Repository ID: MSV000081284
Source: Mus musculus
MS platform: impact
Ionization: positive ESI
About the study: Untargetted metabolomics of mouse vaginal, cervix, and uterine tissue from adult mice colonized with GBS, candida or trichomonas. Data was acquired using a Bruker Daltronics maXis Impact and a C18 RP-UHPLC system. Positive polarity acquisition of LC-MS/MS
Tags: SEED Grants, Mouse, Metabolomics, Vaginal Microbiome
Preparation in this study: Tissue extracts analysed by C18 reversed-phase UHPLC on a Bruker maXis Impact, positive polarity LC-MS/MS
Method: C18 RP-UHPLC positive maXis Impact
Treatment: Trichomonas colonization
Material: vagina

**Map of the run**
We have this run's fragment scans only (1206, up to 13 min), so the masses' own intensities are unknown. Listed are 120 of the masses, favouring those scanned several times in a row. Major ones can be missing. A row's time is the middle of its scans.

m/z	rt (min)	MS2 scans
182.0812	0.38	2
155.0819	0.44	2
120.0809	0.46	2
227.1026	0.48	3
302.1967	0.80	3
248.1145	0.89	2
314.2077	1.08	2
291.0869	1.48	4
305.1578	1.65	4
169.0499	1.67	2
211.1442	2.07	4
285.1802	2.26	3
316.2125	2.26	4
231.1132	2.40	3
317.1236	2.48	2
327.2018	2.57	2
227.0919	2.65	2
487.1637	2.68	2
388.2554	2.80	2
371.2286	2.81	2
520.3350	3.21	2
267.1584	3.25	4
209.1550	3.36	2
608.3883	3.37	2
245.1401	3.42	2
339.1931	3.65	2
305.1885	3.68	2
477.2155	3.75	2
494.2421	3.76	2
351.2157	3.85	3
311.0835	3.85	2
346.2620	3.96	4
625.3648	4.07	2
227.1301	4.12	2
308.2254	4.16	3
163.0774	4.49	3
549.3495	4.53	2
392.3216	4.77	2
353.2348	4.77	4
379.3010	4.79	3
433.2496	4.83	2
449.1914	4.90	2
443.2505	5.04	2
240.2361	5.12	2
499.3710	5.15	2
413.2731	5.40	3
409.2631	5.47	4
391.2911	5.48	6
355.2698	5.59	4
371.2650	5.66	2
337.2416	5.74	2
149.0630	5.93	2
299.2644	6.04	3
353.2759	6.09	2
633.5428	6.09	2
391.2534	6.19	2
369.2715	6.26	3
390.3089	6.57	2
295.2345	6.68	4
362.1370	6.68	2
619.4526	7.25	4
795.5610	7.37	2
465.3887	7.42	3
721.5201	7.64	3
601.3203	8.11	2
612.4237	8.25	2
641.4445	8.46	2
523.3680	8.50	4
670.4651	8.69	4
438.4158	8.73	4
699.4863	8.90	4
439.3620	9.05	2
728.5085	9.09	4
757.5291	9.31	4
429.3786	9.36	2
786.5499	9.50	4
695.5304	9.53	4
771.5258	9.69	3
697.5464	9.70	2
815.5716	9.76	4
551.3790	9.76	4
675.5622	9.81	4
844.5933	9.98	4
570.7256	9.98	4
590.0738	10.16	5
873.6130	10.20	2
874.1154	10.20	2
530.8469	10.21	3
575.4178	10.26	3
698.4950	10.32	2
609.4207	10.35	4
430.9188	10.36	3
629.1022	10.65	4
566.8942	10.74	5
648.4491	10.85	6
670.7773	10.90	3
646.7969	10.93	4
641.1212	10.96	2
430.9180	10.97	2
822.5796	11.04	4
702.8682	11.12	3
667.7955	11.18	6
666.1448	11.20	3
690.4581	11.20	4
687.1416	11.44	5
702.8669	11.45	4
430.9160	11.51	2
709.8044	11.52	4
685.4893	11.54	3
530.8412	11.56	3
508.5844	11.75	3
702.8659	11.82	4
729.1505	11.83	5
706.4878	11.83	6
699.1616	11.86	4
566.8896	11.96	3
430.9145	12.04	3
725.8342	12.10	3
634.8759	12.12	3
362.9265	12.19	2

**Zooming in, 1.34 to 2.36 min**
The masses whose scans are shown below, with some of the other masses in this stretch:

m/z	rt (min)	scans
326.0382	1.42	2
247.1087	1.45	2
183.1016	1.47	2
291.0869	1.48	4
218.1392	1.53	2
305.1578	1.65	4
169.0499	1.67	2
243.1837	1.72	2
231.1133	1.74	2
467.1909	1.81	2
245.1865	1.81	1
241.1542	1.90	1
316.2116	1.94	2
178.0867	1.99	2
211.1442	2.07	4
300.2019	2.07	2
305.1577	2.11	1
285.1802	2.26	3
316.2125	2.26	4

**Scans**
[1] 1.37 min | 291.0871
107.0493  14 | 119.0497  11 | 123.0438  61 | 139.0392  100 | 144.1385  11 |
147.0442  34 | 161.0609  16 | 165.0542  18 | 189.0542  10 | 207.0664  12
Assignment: [M+H]+ of C15H14O6, probably epicatechin, Oc1cc(O)c2c(c1)OC(c1ccc(O)c(O)c1)C(O)C2. Class: Flavonoids.
Assigned peaks: m/z 107.0493 C7H7O+ hydroxybenzyl; m/z 119.0497 C8H7O+; m/z 123.0438 C7H7O2+; m/z 139.0392 C7H7O3+; m/z 147.0442 C9H7O2+; m/z 161.0609 C10H9O2+; m/z 165.0542 C9H9O3+; m/z 189.0542 C11H9O3+; m/z 207.0664 C11H11O4+ (C4H4O2 lost)
Chance of each structure for C15H14O6 [M+H]+: epicatechin, Oc1cc(O)c2c(c1)OC(c1ccc(O)c(O)c1)C(O)C2 (79%); something else (21%)

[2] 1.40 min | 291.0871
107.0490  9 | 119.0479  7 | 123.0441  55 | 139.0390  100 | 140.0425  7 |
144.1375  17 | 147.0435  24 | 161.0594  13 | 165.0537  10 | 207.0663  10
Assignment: [M+H]+ of C15H14O6, probably epicatechin, Oc1cc(O)c2c(c1)OC(c1ccc(O)c(O)c1)C(O)C2. Class: Flavonoids.
Assigned peaks: m/z 107.0490 C7H7O+ hydroxybenzyl; m/z 123.0441 C7H7O2+; m/z 139.0390 C7H7O3+; m/z 147.0435 C9H7O2+; m/z 161.0594 C10H9O2+; m/z 207.0663 C11H11O4+ (C4H4O2 lost)
Chance of each structure for C15H14O6 [M+H]+: epicatechin, Oc1cc(O)c2c(c1)OC(c1ccc(O)c(O)c1)C(O)C2 (80%); something else (20%)

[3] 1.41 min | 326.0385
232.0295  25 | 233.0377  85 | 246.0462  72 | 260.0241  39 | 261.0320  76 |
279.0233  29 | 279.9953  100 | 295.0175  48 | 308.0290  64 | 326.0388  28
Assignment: [M+H]+ of C11H11N5O3S2, probably Urothion, CSc1c(C(O)CO)sc2nc3nc(N)[nH]c(=O)c3nc12.
Assigned peaks: m/z 232.0295 C9H6N5OS+ (C2H6O2S lost); m/z 260.0241 C10H6N5O2S+; m/z 261.0320 C10H7N5O2S+•; m/z 279.9953 C9H6N5O2S2+ (C2H6O lost); m/z 308.0290 C11H10N5O2S2+ (H2O lost); m/z 326.0388 C11H12N5O3S2+ precursor
Chance of each structure for C11H11N5O3S2 [M+H]+: Urothion, CSc1c(C(O)CO)sc2nc3nc(N)[nH]c(=O)c3nc12 (77%); something else (23%)

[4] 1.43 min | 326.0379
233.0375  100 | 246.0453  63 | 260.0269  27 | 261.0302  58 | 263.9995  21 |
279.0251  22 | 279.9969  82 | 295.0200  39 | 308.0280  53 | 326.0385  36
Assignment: [M+H]+ of C11H11N5O3S2, probably Urothion, CSc1c(C(O)CO)sc2nc3nc(N)[nH]c(=O)c3nc12.
Assigned peaks: m/z 246.0453 C10H8N5OS+ (CH4O2S lost); m/z 260.0269 C7H10N5O2S2+ (C4H2O lost); m/z 279.0251 C10H9N5OS2+•; m/z 279.9969 C9H6N5O2S2+ (C2H6O lost); m/z 295.0200 C10H9N5O2S2+•; m/z 308.0280 C11H10N5O2S2+ (H2O lost); m/z 326.0385 C11H12N5O3S2+ precursor
Chance of each structure for C11H11N5O3S2 [M+H]+: Urothion, CSc1c(C(O)CO)sc2nc3nc(N)[nH]c(=O)c3nc12 (77%); something else (23%)

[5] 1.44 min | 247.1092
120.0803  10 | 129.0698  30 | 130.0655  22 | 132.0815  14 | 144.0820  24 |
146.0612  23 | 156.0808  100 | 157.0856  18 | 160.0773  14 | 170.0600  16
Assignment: C13H15N2O3+; most likely C13H14N2O3 as [M+H]+. No structure assigned.
Assigned peaks: m/z 120.0803 C8H10N+; m/z 129.0698 C10H9+; m/z 130.0655 C9H8N+; m/z 132.0815 C9H10N+; m/z 146.0612 C9H8NO+; m/z 156.0808 C11H10N+ (C2H5NO3 lost); m/z 170.0600 C11H8NO+ (C2H7NO2 lost)
Chance of each structure for C13H14N2O3 [M+H]+: O=C(O)C1Cc2c([nH]c3ccccc23)C(CO)N1 (38%); 3-(2-acetyl-1H-indol-3-yl)-2-aminopropanoic acid, CC(=O)c1[nH]c2ccccc2c1CC(N)C(=O)O (4%); 3-(3-acetylindol-3-yl)-2-aminopropanoic acid, CC(=O)C1(CC(N)C(=O)O)C=Nc2ccccc21 (3%); something else (55%)

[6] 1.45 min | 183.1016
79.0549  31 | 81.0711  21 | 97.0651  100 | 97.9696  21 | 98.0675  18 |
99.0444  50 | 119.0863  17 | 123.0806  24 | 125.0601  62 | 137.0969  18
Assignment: Ion formula C10H15O3+; adduct and structure open. Possibly formed in the source.
Assigned peaks: m/z 79.0549 C6H7+; m/z 97.0651 C6H9O+ (C4H6O2 lost); m/z 99.0444 C5H7O2+ (C5H8O lost); m/z 119.0863 C9H11+ (CH2O2 + H2O lost); m/z 123.0806 C8H11O+ (C2H4O2 lost); m/z 125.0601 C7H9O2+ (C3H6O lost); m/z 137.0969 C9H13O+ (CH2O2 lost)

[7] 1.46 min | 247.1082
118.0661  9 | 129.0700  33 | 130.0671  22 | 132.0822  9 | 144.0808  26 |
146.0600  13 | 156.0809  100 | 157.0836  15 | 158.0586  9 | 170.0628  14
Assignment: C13H15N2O3+; most likely C13H14N2O3 as [M+H]+. No structure assigned.
Assigned peaks: m/z 118.0661 C8H8N+; m/z 129.0700 C10H9+; m/z 144.0808 C10H10N+; m/z 146.0600 C9H8NO+; m/z 156.0809 C11H10N+ (C2H5NO3 lost)
Chance of each structure for C13H14N2O3 [M+H]+: O=C(O)C1Cc2c([nH]c3ccccc23)C(CO)N1 (38%); 3-(2-acetyl-1H-indol-3-yl)-2-aminopropanoic acid, CC(=O)c1[nH]c2ccccc2c1CC(N)C(=O)O (4%); 3-(3-acetylindol-3-yl)-2-aminopropanoic acid, CC(=O)C1(CC(N)C(=O)O)C=Nc2ccccc21 (3%); something else (55%)

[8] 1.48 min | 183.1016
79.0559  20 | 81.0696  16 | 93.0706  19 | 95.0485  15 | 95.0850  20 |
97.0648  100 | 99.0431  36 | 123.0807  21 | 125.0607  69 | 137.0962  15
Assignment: Ion formula C10H15O3+; adduct and structure open. Possibly formed in the source.
Assigned peaks: m/z 81.0696 C6H9+; m/z 93.0706 C7H9+ (C3H6O3 lost); m/z 95.0485 C6H7O+ (C4H8O2 lost); m/z 95.0850 C7H11+ (C3H4O3 lost); m/z 97.0648 C6H9O+ (C4H6O2 lost); m/z 123.0807 C8H11O+ (C2H4O2 lost); m/z 125.0607 C7H9O2+ (C3H6O lost); m/z 137.0962 C9H13O+ (CH2O2 lost)

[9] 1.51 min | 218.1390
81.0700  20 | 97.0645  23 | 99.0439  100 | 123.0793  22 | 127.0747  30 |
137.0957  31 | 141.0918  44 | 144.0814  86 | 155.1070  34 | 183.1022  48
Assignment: C10H20NO4+; most likely C10H16O4 as [M+NH4]+. No structure assigned.
Assigned peaks: m/z 81.0700 C6H9+; m/z 97.0645 C6H9O+; m/z 99.0439 C5H7O2+; m/z 127.0747 C7H11O2+ (C3H9NO2 lost); m/z 137.0957 C9H13O+; m/z 141.0918 C8H13O2+ (C2H7NO2 lost); m/z 155.1070 C9H15O2+ (CH5NO2 lost); m/z 183.1022 C10H15O3+ (H2O + NH3 lost)
Chance of each structure for C10H16O4 [M+NH4]+: 6,9-dioxo-decanoic acid, CC(=O)CCC(=O)CCCCC(=O)O (32%); 4-acetyl-4-hydroxyoctane-2,7-dione, CC(=O)CCC(O)(CC(C)=O)C(C)=O (3%); something else (65%)

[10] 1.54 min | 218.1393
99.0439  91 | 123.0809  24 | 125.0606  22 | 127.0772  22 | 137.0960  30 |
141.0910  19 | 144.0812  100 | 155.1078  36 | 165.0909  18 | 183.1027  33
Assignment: C10H20NO4+; most likely C10H16O4 as [M+NH4]+. No structure assigned.
Assigned peaks: m/z 99.0439 C5H7O2+; m/z 123.0809 C8H11O+; m/z 125.0606 C7H9O2+; m/z 137.0960 C9H13O+; m/z 141.0910 C8H13O2+ (C2H7NO2 lost); m/z 155.1078 C9H15O2+ (CH5NO2 lost); m/z 165.0909 C10H13O2+ (2 H2O + NH3 lost); m/z 183.1027 C10H15O3+ (H2O + NH3 lost)
Chance of each structure for C10H16O4 [M+NH4]+: 6,9-dioxo-decanoic acid, CC(=O)CCC(=O)CCCCC(=O)O (32%); 4-acetyl-4-hydroxyoctane-2,7-dione, CC(=O)CCC(O)(CC(C)=O)C(C)=O (3%); something else (65%)

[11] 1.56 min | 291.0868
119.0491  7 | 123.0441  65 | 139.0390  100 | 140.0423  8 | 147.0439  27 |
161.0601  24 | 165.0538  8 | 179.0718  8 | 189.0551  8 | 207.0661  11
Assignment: Putatively epicatechin (C15H14O6, [M+H]+): Oc1cc(O)c2c(c1)OC(c1ccc(O)c(O)c1)C(O)C2 Alternative with the same formula: 3`,4,4`,5,7-Pentahydroxyflavan (Oc1cc(O)c2c(c1)OC(c1ccc(O)c(O)c1)CC2O). Belongs to Phenylpropanoids and polyketides > Flavonoids.
Assigned peaks: m/z 119.0491 C8H7O+; m/z 123.0441 C7H7O2+; m/z 139.0390 C7H7O3+; m/z 147.0439 C9H7O2+; m/z 161.0601 C10H9O2+; m/z 189.0551 C11H9O3+; m/z 207.0661 C11H11O4+ (C4H4O2 lost)

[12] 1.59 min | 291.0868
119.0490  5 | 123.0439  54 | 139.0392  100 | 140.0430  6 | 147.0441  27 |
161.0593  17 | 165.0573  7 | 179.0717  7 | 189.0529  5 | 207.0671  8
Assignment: epicatechin, C15H14O6, [M+H]+, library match (level 2). SMILES Oc1cc(O)c2c(c1)OC(c1ccc(O)c(O)c1)C(O)C2 Ambiguous: 3`,4,4`,5,7-Pentahydroxyflavan (Oc1cc(O)c2c(c1)OC(c1ccc(O)c(O)c1)CC2O) fits too. (Flavonoids).
Assigned peaks: m/z 119.0490 C8H7O+; m/z 123.0439 C7H7O2+; m/z 139.0392 C7H7O3+; m/z 147.0441 C9H7O2+; m/z 161.0593 C10H9O2+

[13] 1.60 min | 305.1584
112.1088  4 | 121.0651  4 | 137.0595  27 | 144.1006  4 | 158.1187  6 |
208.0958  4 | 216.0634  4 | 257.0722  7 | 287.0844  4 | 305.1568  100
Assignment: Ion formula probably C12H26NaO7+. This ion alone may not settle the call.

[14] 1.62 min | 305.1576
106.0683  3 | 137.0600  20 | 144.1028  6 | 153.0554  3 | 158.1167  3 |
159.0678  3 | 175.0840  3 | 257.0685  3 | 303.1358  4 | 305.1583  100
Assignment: Ion formula probably C12H26NaO7+. This ion alone may not settle the call.

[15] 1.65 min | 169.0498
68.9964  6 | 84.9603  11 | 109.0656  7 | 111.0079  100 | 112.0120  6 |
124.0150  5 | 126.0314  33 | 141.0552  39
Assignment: Ion formula C8H9O4+; adduct and structure open. Class: Organooxygen compounds.
Assigned peaks: m/z 68.9964 C3HO2+; m/z 111.0079 C5H3O3+ (C3H6O lost); m/z 126.0314 C6H6O3+•; m/z 141.0552 C7H9O3+ (CO lost)

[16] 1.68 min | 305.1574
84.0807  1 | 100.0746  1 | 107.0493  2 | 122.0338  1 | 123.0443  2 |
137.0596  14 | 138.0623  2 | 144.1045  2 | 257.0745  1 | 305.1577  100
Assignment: [M+Na]+ of C12H26O7, probably Hexaethylene glycol, OCCOCCOCCOCCOCCOCCO. This ion alone may not settle the call.
Assigned peaks: m/z 107.0493 C7H7O+; m/z 123.0443 C7H7O2+; m/z 137.0596 C8H9O2+; m/z 305.1577 C12H26NaO7+ precursor

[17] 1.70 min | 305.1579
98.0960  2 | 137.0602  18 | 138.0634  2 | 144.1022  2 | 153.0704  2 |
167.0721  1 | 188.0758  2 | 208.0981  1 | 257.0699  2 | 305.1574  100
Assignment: [M+Na]+ of C12H26O7, probably Hexaethylene glycol, OCCOCCOCCOCCOCCOCCO. This ion alone may not settle the call.
Assigned peaks: m/z 137.0602 C8H9O2+; m/z 305.1574 C12H26NaO7+ precursor

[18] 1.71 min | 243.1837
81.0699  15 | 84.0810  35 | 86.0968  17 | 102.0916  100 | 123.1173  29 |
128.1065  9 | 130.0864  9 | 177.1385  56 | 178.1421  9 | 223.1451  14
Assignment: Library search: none. No confident formula. Low-mass fragments fit 130.0864 C6H12NO2+, 123.1173 C9H15+, 102.0916 C5H12NO+, 86.0968 C5H12N+, 84.0810 C5H10N+, 81.0699 C6H9+.

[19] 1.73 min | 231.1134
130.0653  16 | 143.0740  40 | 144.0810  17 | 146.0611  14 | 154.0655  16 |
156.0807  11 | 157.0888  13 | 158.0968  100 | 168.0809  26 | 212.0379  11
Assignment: Putatively Tetrahydroharman-3-carboxylic acid (C13H14N2O2, [M+H]+): CC1NC(C(=O)O)Cc2c1[nH]c1ccccc21. (Alkaloids and derivatives / Harmala alkaloids).
Assigned peaks: m/z 130.0653 C9H8N+ indolylmethyl (quinolinium); m/z 143.0740 C10H9N+•; m/z 144.0810 C10H10N+ (C3H5NO2 lost); m/z 146.0611 C9H8NO+ (C4H7NO lost); m/z 154.0655 C11H8N+ (C2H7NO2 lost); m/z 156.0807 C11H10N+ (C2H5NO2 lost); m/z 157.0888 C11H11N+•; m/z 158.0968 C11H12N+ (C2H3NO2 lost); m/z 168.0809 C12H10N+ (CH5NO2 lost)

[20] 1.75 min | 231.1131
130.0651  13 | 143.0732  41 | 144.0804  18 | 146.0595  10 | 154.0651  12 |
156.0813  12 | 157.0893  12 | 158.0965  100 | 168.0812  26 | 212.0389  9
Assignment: Neutral formula C13H14N2O2 ([M+H]+); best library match Tetrahydroharman-3-carboxylic acid, SMILES CC1NC(C(=O)O)Cc2c1[nH]c1ccccc21. (Alkaloids and derivatives / Harmala alkaloids).
Assigned peaks: m/z 130.0651 C9H8N+ indolylmethyl (quinolinium); m/z 143.0732 C10H9N+•; m/z 144.0804 C10H10N+ (C3H5NO2 lost); m/z 146.0595 C9H8NO+ (C4H7NO lost); m/z 154.0651 C11H8N+ (C2H7NO2 lost); m/z 156.0813 C11H10N+ (C2H5NO2 lost); m/z 157.0893 C11H11N+•; m/z 158.0965 C11H12N+ (C2H3NO2 lost); m/z 168.0812 C12H10N+ (CH5NO2 lost)

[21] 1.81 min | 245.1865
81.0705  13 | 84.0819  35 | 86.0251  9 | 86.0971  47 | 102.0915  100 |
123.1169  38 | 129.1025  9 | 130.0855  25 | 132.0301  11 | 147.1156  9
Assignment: Ion formula probably C12H25N2O3+. The call may need more than this one scan.
Assigned peaks: m/z 81.0705 C6H9+; m/z 86.0971 C5H12N+; m/z 102.0915 C5H12NO+; m/z 123.1169 C9H15+; m/z 129.1025 C6H13N2O+
Chance of each structure for C12H24N2O3 [M+H]+: Leucylleucine, CC(C)CC(N)C(=O)NC(CC(C)C)C(=O)O (7%); Isoleucylisoleucine, CCC(C)C(N)C(=O)NC(C(=O)O)C(C)CC (4%); H-Leu-Ile-OH, CCC(C)C(NC(=O)C(N)CC(C)C)C(=O)O (4%); something else (85%)

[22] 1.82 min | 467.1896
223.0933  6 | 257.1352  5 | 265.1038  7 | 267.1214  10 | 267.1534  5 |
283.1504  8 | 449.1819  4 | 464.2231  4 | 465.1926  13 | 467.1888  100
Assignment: Ion formula probably C21H32NaO10+.

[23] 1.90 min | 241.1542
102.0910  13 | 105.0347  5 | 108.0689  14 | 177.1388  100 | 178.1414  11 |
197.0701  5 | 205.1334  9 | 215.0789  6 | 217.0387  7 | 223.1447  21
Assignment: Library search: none. Formula candidates: C12H21N2O3+ 0.71. Top candidate: [M+H]+ of C12H20N2O3. Under C12H21N2O3+: peaks explained: 223.1447 C12H19N2O2+, 205.1334 C12H17N2O+, 177.1388 C11H17N2+, 102.0910 C5H12NO+. Losses from the precursor: CH2O2 + H2O to 177.1388.

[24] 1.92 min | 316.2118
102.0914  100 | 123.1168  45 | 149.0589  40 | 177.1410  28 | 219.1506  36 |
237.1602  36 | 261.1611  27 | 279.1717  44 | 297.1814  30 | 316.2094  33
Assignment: Ion formula probably C16H30NO5+. A better scan would help confirm this.

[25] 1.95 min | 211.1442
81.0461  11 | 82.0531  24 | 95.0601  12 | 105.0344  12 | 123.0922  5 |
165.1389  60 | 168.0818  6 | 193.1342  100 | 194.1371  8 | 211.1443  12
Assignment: C11H19N2O2+; most likely C11H18N2O2 as [M+H]+. No structure assigned. Class: Fatty Acyls.
Assigned peaks: m/z 95.0601 C5H7N2+; m/z 105.0344 C7H5O+; m/z 123.0922 C7H11N2+ (C4H8O2 lost); m/z 165.1389 C10H17N2+ (CH2O2 lost); m/z 193.1342 C11H17N2O+ (H2O lost); m/z 211.1443 C11H19N2O2+ precursor
Chance of each structure for C11H18N2O2 [M+H]+: 8-(1H-imidazol-5-yl)octanoic acid, O=C(O)CCCCCCCc1cnc[nH]1 (44%); something else (56%)

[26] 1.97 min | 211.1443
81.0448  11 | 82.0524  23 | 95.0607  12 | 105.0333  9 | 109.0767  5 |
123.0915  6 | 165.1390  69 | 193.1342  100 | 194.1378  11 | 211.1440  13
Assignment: C11H19N2O2+; most likely C11H18N2O2 as [M+H]+. No structure assigned. Class: Fatty Acyls.
Assigned peaks: m/z 81.0448 C4H5N2+; m/z 95.0607 C5H7N2+; m/z 105.0333 C7H5O+; m/z 109.0767 C6H9N2+; m/z 123.0915 C7H11N2+ (C4H8O2 lost); m/z 165.1390 C10H17N2+ (CH2O2 lost); m/z 193.1342 C11H17N2O+ (H2O lost); m/z 211.1440 C11H19N2O2+ precursor
Chance of each structure for C11H18N2O2 [M+H]+: 8-(1H-imidazol-5-yl)octanoic acid, O=C(O)CCCCCCCc1cnc[nH]1 (44%); something else (56%)

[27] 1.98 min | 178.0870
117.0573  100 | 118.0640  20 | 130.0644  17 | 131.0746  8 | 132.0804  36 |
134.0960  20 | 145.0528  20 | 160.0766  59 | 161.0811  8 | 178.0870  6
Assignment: C10H12NO2+; most likely C10H11NO2 as [M+H]+. No structure assigned.
Assigned peaks: m/z 117.0573 C8H7N+•; m/z 130.0644 C9H8N+ (CH4O2 lost); m/z 132.0804 C9H10N+ (CH2O2 lost); m/z 134.0960 C9H12N+ (CO2 lost); m/z 145.0528 C9H7NO+•; m/z 160.0766 C10H10NO+ (H2O lost); m/z 178.0870 C10H12NO2+ precursor
Chance of each structure for C10H11NO2 [M+H]+: 3-[2-(methylamino)phenyl]prop-2-enoic acid, CNc1ccccc1C=CC(=O)O (33%); something else (67%)

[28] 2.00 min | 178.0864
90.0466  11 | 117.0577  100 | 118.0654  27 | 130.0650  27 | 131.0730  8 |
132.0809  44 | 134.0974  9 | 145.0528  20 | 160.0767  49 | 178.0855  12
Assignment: C10H12NO2+; most likely C10H11NO2 as [M+H]+. No structure assigned. Class: Pyridines and derivatives.
Assigned peaks: m/z 90.0466 C7H6+•; m/z 117.0577 C8H7N+•; m/z 118.0654 C8H8N+ (C2H4O2 lost); m/z 130.0650 C9H8N+ (CH4O2 lost); m/z 132.0809 C9H10N+ (CH2O2 lost); m/z 134.0974 C9H12N+ (CO2 lost); m/z 145.0528 C9H7NO+•; m/z 160.0767 C10H10NO+ (H2O lost); m/z 178.0855 C10H12NO2+ precursor
Chance of each structure for C10H11NO2 [M+H]+: 5,6,7,8-tetrahydroquinoline-8-carboxylic acid, O=C(O)C1CCCc2cccnc21 (14%); something else (86%)

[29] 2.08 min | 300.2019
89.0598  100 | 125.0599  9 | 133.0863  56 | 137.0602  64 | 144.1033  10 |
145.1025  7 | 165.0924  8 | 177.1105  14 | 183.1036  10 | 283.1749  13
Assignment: Ion formula probably C12H30NO7+. The call may need more than this one scan.
Assigned peaks: m/z 89.0598 C4H9O2+; m/z 125.0599 C7H9O2+; m/z 133.0863 C6H13O3+; m/z 137.0602 C8H9O2+; m/z 283.1749 C12H27O7+ (NH3 lost)
Chance of each structure for C12H26O7 [M+NH4]+: Hexaethylene glycol, OCCOCCOCCOCCOCCOCCO (38%); something else (62%)

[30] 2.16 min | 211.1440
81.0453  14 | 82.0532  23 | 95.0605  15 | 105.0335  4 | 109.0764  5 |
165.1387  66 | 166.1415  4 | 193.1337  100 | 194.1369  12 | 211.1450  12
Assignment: C11H19N2O2+; most likely C11H18N2O2 as [M+H]+. No structure assigned. Class: Fatty Acyls.
Assigned peaks: m/z 81.0453 C4H5N2+; m/z 95.0605 C5H7N2+; m/z 105.0335 C7H5O+; m/z 109.0764 C6H9N2+; m/z 165.1387 C10H17N2+ (CH2O2 lost); m/z 193.1337 C11H17N2O+ (H2O lost); m/z 211.1450 C11H19N2O2+ precursor
Chance of each structure for C11H18N2O2 [M+H]+: 8-(1H-imidazol-5-yl)octanoic acid, O=C(O)CCCCCCCc1cnc[nH]1 (44%); something else (56%)

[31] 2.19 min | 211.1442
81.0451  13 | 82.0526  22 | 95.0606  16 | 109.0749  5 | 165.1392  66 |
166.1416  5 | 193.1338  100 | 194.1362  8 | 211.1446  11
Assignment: C11H19N2O2+; most likely C11H18N2O2 as [M+H]+. No structure assigned. Class: Fatty Acyls.
Assigned peaks: m/z 81.0451 C4H5N2+; m/z 95.0606 C5H7N2+; m/z 165.1392 C10H17N2+ (CH2O2 lost); m/z 193.1338 C11H17N2O+ (H2O lost); m/z 211.1446 C11H19N2O2+ precursor
Chance of each structure for C11H18N2O2 [M+H]+: 8-(1H-imidazol-5-yl)octanoic acid, O=C(O)CCCCCCCc1cnc[nH]1 (44%); something else (56%)

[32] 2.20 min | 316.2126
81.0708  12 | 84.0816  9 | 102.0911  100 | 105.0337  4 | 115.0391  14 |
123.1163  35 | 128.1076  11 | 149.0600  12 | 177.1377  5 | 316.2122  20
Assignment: C16H30NO5+; most likely C16H29NO5 as [M+H]+. No structure assigned.
Assigned peaks: m/z 81.0708 C6H9+; m/z 84.0816 C5H10N+; m/z 102.0911 C5H12NO+; m/z 105.0337 C7H5O+; m/z 115.0391 C5H7O3+; m/z 123.1163 C9H15+; m/z 128.1076 C7H14NO+; m/z 149.0600 C9H9O2+; m/z 316.2122 C16H30NO5+ precursor
Chance of each structure for C16H29NO5 [M+H]+: COC(=O)CCC(=O)OCCN1C(C)(C)CC(O)CC1(C)C (11%); CC1(C)CC(OC(=O)CCCC(=O)O)CC(C)(C)N1CCO (in silico) (3%); COC(=O)CCC(=O)OC1CC(C)(C)N(CCO)C(C)(C)C1 (in silico) (3%); something else (83%)

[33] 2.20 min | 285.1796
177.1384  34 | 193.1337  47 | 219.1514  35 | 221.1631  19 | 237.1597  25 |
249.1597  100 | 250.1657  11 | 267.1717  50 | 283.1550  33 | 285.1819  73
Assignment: C14H25N2O4+; most likely C14H24N2O4 as [M+H]+. No structure assigned.
Assigned peaks: m/z 177.1384 C11H17N2+; m/z 193.1337 C11H17N2O+ (C3H8O3 lost); m/z 237.1597 C13H21N2O2+ (CH4O2 lost); m/z 249.1597 C14H21N2O2+ (2 H2O lost); m/z 267.1717 C14H23N2O3+ (H2O lost); m/z 285.1819 C14H25N2O4+ precursor
Chance of each structure for C14H24N2O4 [M+H]+: CC(C)(C)CCc1cn2c(n1)C(O)C(O)C(O)C2CO (15%); CCCCCCc1cnc(C(O)C(O)C(O)CO)cn1 (in silico) (3%); something else (82%)

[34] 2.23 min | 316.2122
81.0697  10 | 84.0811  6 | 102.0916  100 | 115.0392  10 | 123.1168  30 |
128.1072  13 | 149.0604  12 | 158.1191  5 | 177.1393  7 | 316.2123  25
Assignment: C16H30NO5+; most likely C16H29NO5 as [M+H]+. No structure assigned.
Assigned peaks: m/z 81.0697 C6H9+; m/z 84.0811 C5H10N+; m/z 102.0916 C5H12NO+; m/z 115.0392 C5H7O3+; m/z 123.1168 C9H15+; m/z 128.1072 C7H14NO+; m/z 149.0604 C9H9O2+; m/z 316.2123 C16H30NO5+ precursor
Chance of each structure for C16H29NO5 [M+H]+: COC(=O)CCC(=O)OCCN1C(C)(C)CC(O)CC1(C)C (11%); CC1(C)CC(OC(=O)CCCC(=O)O)CC(C)(C)N1CCO (in silico) (3%); COC(=O)CCC(=O)OC1CC(C)(C)N(CCO)C(C)(C)C1 (in silico) (3%); something else (83%)

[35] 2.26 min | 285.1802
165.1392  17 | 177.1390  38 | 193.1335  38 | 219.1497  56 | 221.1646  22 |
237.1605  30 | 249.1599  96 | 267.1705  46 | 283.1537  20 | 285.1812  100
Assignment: C14H25N2O4+; most likely C14H24N2O4 as [M+H]+. No structure assigned.
Assigned peaks: m/z 165.1392 C10H17N2+; m/z 177.1390 C11H17N2+; m/z 193.1335 C11H17N2O+ (C3H8O3 lost); m/z 219.1497 C13H19N2O+; m/z 221.1646 C13H21N2O+ (CH2O2 + H2O lost); m/z 237.1605 C13H21N2O2+ (CH4O2 lost); m/z 249.1599 C14H21N2O2+ (2 H2O lost); m/z 267.1705 C14H23N2O3+ (H2O lost); m/z 285.1812 C14H25N2O4+ precursor
Chance of each structure for C14H24N2O4 [M+H]+: CC(C)(C)CCc1cn2c(n1)C(O)C(O)C(O)C2CO (16%); CCCCCCc1cnc(C(O)C(O)C(O)CO)cn1 (in silico) (3%); something else (81%)

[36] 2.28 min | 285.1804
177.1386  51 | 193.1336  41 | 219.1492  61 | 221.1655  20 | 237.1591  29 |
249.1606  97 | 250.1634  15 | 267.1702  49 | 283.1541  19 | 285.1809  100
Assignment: C14H25N2O4+; most likely C14H24N2O4 as [M+H]+. No structure assigned.
Assigned peaks: m/z 177.1386 C11H17N2+; m/z 193.1336 C11H17N2O+ (C3H8O3 lost); m/z 219.1492 C13H19N2O+; m/z 221.1655 C13H21N2O+ (CH2O2 + H2O lost); m/z 237.1591 C13H21N2O2+ (CH4O2 lost); m/z 249.1606 C14H21N2O2+ (2 H2O lost); m/z 267.1702 C14H23N2O3+ (H2O lost); m/z 285.1809 C14H25N2O4+ precursor
Chance of each structure for C14H24N2O4 [M+H]+: CC(C)(C)CCc1cn2c(n1)C(O)C(O)C(O)C2CO (16%); CCCCCCc1cnc(C(O)C(O)C(O)CO)cn1 (in silico) (3%); something else (81%)

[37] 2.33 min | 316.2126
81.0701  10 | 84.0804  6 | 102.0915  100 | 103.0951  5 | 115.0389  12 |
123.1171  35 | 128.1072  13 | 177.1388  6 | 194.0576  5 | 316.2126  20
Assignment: C16H30NO5+; most likely C16H29NO5 as [M+H]+. No structure assigned. Class: Fatty Acyls.
Assigned peaks: m/z 81.0701 C6H9+; m/z 84.0804 C5H10N+; m/z 102.0915 C5H12NO+; m/z 115.0389 C5H7O3+; m/z 123.1171 C9H15+; m/z 128.1072 C7H14NO+; m/z 316.2126 C16H30NO5+ precursor
Chance of each structure for C16H29NO5 [M+H]+: COC(=O)CCC(=O)OCCN1C(C)(C)CC(O)CC1(C)C (11%); CC1(C)CC(OC(=O)CCCC(=O)O)CC(C)(C)N1CCO (in silico) (3%); COC(=O)CCC(=O)OC1CC(C)(C)N(CCO)C(C)(C)C1 (in silico) (3%); something else (83%)

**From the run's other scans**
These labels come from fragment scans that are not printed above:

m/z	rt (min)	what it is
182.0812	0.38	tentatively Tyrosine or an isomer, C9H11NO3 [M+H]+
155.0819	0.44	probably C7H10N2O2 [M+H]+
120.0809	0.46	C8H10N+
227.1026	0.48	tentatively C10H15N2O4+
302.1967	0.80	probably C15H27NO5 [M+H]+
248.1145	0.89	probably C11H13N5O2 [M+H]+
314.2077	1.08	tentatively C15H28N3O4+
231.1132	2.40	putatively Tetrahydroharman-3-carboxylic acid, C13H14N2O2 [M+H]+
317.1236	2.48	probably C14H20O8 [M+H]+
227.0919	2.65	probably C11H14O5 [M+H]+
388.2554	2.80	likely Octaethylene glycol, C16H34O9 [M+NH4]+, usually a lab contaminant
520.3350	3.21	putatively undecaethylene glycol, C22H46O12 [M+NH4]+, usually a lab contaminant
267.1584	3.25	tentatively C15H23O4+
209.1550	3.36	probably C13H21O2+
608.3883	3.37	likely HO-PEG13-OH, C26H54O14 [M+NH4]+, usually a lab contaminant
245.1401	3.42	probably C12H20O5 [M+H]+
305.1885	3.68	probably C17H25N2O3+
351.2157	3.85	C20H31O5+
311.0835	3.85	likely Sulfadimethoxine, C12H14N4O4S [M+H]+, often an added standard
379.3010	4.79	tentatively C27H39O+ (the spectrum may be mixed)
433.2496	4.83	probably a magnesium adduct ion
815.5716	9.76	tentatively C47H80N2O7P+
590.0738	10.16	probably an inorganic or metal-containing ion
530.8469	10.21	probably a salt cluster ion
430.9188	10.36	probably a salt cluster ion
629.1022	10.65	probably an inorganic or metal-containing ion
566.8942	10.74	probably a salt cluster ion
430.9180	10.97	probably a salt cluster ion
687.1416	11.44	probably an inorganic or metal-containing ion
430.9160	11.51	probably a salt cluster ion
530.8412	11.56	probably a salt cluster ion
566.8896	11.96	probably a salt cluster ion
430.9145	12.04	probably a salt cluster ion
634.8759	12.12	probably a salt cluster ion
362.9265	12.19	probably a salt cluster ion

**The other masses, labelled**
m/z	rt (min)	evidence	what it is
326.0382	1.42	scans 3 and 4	likely Urothion, C11H11N5O3S2 [M+H]+
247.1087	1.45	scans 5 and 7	probably C13H14N2O3 [M+H]+
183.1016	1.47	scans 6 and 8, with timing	probably [M+H-H2O]+ of the molecule that gives 218.1392 (C10H16O4)
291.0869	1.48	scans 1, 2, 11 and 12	likely epicatechin, C15H14O6 [M+H]+
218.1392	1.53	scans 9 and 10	probably C10H16O4 [M+NH4]+
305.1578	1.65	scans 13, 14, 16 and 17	likely Hexaethylene glycol, C12H26O7 [M+Na]+, usually a lab contaminant
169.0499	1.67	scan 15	C8H9O4+
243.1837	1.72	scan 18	unknown
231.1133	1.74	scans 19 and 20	putatively Tetrahydroharman-3-carboxylic acid, C13H14N2O2 [M+H]+
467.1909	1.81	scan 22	tentatively C21H32NaO10+
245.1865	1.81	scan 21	tentatively C12H25N2O3+
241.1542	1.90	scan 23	unknown
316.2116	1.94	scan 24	tentatively C16H30NO5+
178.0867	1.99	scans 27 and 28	probably C10H11NO2 [M+H]+
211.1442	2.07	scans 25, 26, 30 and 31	probably C11H18N2O2 [M+H]+
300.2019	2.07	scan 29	tentatively C12H30NO7+
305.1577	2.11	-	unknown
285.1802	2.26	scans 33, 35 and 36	probably C14H24N2O4 [M+H]+
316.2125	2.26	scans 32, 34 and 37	probably C16H29NO5 [M+H]+
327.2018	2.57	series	likely a PEG-type polymer or detergent, in a series with steps of C2H4O
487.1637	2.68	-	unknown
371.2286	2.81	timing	probably [M+H]+ of the molecule that gives 388.2554 (likely Octaethylene glycol), usually a lab contaminant
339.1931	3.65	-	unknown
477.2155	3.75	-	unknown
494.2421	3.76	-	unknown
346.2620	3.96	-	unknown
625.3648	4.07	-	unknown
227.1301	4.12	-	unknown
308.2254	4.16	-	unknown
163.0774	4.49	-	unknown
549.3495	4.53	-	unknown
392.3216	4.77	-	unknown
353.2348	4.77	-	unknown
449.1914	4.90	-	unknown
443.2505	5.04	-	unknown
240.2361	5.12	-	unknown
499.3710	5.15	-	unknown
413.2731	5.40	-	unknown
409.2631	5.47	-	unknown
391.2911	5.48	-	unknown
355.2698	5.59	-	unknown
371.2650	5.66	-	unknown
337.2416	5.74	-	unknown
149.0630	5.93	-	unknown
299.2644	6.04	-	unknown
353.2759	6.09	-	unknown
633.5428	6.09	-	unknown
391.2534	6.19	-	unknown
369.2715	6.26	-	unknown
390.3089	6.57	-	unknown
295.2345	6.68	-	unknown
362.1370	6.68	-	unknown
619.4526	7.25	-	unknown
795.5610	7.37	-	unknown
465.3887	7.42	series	likely a PEG-type polymer or detergent, in a series with steps of C2H4O
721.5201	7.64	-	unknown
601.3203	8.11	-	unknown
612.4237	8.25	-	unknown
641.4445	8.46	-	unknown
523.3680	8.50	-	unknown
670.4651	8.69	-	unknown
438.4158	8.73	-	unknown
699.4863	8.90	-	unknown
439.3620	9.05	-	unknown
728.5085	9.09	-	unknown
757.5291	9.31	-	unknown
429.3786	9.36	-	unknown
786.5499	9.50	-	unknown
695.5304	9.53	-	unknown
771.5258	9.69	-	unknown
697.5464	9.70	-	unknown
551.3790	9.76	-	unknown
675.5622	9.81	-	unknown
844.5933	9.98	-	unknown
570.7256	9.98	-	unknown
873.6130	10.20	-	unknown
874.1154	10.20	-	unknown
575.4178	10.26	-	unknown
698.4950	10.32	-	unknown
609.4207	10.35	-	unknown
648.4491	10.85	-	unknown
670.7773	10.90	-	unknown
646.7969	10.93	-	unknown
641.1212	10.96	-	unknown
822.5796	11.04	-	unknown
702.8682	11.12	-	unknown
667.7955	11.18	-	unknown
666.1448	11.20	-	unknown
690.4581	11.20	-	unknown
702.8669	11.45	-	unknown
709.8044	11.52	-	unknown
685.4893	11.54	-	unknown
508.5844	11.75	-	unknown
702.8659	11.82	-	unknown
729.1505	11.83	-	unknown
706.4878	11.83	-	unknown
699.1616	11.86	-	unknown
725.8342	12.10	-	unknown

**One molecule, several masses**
- At 1.53 min, 2 masses probably come from one molecule, C10H16O4: 218.1392 [M+NH4]+ and 183.1016 [M+H-H2O]+.
- At 2.80 min, 2 masses probably come from one molecule, likely Octaethylene glycol (C16H34O9), usually a lab contaminant: 388.2554 [M+NH4]+ and 371.2286 [M+H]+.